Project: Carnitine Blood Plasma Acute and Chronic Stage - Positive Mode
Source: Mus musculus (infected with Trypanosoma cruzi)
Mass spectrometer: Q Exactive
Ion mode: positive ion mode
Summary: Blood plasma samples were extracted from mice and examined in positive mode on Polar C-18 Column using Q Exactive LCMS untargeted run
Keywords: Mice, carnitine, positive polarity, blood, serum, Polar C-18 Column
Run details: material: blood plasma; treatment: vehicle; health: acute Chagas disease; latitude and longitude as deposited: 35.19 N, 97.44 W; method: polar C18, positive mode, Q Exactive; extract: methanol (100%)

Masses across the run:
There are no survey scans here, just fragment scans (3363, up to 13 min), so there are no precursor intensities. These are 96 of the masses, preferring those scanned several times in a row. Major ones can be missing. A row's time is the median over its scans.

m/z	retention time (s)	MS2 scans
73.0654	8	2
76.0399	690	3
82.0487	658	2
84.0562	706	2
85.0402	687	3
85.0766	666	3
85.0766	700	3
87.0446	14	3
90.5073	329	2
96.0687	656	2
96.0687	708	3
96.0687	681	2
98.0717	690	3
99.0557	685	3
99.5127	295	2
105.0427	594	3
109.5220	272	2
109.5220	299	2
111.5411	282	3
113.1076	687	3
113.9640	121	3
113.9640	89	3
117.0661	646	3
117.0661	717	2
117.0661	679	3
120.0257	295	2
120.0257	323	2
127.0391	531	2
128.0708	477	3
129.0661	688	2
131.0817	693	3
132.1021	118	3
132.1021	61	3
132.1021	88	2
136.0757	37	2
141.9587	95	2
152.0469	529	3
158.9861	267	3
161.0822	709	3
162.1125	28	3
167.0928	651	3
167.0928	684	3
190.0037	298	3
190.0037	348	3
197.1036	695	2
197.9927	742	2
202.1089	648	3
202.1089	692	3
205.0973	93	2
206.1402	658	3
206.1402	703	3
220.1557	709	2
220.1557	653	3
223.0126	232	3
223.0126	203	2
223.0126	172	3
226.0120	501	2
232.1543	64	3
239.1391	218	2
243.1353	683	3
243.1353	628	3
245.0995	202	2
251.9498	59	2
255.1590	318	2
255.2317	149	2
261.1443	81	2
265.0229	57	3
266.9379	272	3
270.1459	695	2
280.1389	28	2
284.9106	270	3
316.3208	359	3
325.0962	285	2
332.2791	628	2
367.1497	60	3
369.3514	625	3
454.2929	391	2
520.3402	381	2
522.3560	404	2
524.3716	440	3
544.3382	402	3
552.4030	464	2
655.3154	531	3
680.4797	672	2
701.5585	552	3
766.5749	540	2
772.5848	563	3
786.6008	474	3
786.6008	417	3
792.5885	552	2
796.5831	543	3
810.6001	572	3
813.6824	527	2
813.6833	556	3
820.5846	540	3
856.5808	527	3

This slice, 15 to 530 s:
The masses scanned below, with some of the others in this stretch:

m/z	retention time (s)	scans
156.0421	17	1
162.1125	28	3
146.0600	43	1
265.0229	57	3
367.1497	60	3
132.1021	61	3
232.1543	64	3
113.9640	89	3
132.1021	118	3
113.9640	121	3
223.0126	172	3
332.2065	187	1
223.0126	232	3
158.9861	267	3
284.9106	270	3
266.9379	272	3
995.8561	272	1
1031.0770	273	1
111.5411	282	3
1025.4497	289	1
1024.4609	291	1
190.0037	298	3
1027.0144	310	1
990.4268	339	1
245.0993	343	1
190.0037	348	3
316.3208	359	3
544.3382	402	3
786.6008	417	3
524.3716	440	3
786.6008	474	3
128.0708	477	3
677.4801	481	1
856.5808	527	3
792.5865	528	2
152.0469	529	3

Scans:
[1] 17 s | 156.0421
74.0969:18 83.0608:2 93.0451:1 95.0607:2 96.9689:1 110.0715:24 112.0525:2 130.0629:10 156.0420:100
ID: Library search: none. Formula: undetermined.

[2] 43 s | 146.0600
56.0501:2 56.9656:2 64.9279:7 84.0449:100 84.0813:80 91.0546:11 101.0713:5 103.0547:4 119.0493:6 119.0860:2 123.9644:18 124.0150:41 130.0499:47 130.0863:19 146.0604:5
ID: The ion is C9H8NO+. May be an in-source fragment. Some main peaks are unassigned, so the spectrum may be mixed.

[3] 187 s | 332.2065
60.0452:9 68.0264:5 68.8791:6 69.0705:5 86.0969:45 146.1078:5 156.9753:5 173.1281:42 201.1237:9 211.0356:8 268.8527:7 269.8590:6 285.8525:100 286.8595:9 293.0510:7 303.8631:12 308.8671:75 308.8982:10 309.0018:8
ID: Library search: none. Formula: undetermined. Small ions: 86.0969 C5H12N+, 69.0705 C5H9+, 60.0452 C2H6NO+.

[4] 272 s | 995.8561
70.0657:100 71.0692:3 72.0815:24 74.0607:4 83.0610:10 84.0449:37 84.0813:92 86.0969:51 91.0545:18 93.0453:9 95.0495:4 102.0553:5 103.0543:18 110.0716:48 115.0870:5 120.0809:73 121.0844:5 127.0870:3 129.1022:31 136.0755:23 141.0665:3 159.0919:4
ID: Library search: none. Formula: undetermined. Small ions: 120.0809 C8H10N+, 110.0716 C5H8N3+, 103.0543 C8H7+, 93.0453 C5H5N2+, 91.0545 C7H7+, 86.0969 C5H12N+, 84.0813 C5H10N+, 84.0449 C4H6NO+, 83.0610 C4H7N2+, 72.0815 C4H10N+, 70.0657 C4H8N+.

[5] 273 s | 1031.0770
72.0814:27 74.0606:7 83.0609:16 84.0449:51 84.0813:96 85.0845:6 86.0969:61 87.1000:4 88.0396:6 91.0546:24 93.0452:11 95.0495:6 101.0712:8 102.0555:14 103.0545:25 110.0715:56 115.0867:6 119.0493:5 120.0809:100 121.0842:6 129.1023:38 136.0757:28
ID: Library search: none. Formula: undetermined. Small ions: 120.0809 C8H10N+, 115.0867 C5H11N2O+, 110.0715 C5H8N3+, 103.0545 C8H7+, 102.0555 C4H8NO2+, 101.0712 C4H9N2O+, 95.0495 C6H7O+, 93.0452 C5H5N2+, 91.0546 C7H7+, 88.0396 C3H6NO2+, 86.0969 C5H12N+, 84.0813 C5H10N+, 84.0449 C4H6NO+, 83.0609 C4H7N2+, 74.0606 C3H8NO+, 72.0814 C4H10N+.

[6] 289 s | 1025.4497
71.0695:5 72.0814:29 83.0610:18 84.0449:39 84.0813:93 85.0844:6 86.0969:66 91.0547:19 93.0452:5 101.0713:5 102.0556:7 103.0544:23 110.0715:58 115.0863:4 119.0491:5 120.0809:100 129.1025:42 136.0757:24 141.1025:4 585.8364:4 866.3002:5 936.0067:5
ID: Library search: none. Formula: undetermined. Small ions: 129.1025 C6H13N2O+, 120.0809 C8H10N+, 110.0715 C5H8N3+, 103.0544 C8H7+, 102.0556 C4H8NO2+, 101.0713 C4H9N2O+, 93.0452 C5H5N2+, 91.0547 C7H7+, 86.0969 C5H12N+, 84.0813 C5H10N+, 84.0449 C4H6NO+, 83.0610 C4H7N2+, 72.0814 C4H10N+.

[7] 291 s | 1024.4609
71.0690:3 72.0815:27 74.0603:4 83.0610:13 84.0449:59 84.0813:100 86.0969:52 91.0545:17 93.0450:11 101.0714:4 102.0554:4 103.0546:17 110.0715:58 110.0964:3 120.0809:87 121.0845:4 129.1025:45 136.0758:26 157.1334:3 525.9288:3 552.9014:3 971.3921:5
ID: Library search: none. Formula: undetermined. Small ions: 129.1025 C6H13N2O+, 120.0809 C8H10N+, 110.0715 C5H8N3+, 103.0546 C8H7+, 93.0450 C5H5N2+, 91.0545 C7H7+, 86.0969 C5H12N+, 84.0813 C5H10N+, 84.0449 C4H6NO+, 83.0610 C4H7N2+, 72.0815 C4H10N+.

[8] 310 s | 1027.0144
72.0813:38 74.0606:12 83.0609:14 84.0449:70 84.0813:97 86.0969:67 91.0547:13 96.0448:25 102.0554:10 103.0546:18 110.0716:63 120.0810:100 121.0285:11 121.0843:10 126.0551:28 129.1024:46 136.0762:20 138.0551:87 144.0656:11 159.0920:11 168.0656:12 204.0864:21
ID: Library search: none. Formula: undetermined. Small ions: 159.0920 C10H11N2+, 144.0656 C6H10NO3+, 136.0762 C8H10NO+, 120.0810 C8H10N+, 110.0716 C5H8N3+, 103.0546 C8H7+, 102.0554 C4H8NO2+, 96.0448 C5H6NO+, 91.0547 C7H7+, 86.0969 C5H12N+, 84.0813 C5H10N+, 84.0449 C4H6NO+, 83.0609 C4H7N2+, 74.0606 C3H8NO+, 72.0813 C4H10N+.

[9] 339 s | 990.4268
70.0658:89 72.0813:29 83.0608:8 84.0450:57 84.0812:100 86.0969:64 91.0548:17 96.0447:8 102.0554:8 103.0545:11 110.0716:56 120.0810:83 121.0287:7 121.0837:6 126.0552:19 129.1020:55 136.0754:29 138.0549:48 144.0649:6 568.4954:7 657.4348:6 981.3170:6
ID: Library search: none. Formula: undetermined. Small ions: 126.0552 C6H8NO2+, 120.0810 C8H10N+, 110.0716 C5H8N3+, 103.0545 C8H7+, 102.0554 C4H8NO2+, 96.0447 C5H6NO+, 91.0548 C7H7+, 86.0969 C5H12N+, 84.0812 C5H10N+, 84.0450 C4H6NO+, 83.0608 C4H7N2+, 72.0813 C4H10N+, 70.0658 C4H8N+.

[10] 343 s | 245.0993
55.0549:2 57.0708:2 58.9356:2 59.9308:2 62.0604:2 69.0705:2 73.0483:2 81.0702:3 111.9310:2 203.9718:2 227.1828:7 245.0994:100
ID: Ion formula probably C9H18NaO6+. This ion alone may not settle the call.

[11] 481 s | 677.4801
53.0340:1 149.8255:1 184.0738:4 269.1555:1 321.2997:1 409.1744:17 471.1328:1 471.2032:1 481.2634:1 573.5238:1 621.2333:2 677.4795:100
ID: The ion is C34H70NaO11+. This ion alone may not settle the call.

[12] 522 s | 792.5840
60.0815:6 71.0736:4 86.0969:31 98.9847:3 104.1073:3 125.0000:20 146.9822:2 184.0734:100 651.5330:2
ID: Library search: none. Formula: undetermined. Small ions: 86.0969 C5H12N+, 60.0815 C3H10N+.

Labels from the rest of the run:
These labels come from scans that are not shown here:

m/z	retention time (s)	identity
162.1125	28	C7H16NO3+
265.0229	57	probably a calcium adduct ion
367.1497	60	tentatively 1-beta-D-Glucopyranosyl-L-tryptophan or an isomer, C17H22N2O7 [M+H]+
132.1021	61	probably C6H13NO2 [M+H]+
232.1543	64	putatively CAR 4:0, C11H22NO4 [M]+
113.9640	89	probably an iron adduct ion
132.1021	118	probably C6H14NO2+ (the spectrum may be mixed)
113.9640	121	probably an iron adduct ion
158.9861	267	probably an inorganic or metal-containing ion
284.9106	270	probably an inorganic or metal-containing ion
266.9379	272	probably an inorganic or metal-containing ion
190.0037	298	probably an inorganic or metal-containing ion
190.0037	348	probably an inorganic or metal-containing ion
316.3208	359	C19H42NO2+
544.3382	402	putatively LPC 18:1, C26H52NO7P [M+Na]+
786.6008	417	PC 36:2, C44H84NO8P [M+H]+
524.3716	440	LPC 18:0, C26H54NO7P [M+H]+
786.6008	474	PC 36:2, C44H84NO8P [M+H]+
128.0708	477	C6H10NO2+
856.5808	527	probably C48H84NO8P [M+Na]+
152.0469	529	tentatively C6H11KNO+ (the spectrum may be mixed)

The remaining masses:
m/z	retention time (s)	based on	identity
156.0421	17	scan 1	no label
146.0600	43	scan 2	probably C9H8NO+ (the spectrum may be mixed)
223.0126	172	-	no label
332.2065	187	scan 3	no label
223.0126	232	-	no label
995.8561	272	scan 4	no label
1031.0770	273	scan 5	no label
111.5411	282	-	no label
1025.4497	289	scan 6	no label
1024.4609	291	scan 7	no label
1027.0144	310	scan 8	no label
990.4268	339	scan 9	no label
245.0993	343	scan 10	tentatively C9H18NaO6+
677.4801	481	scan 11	probably C34H70NaO11+
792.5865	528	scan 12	no label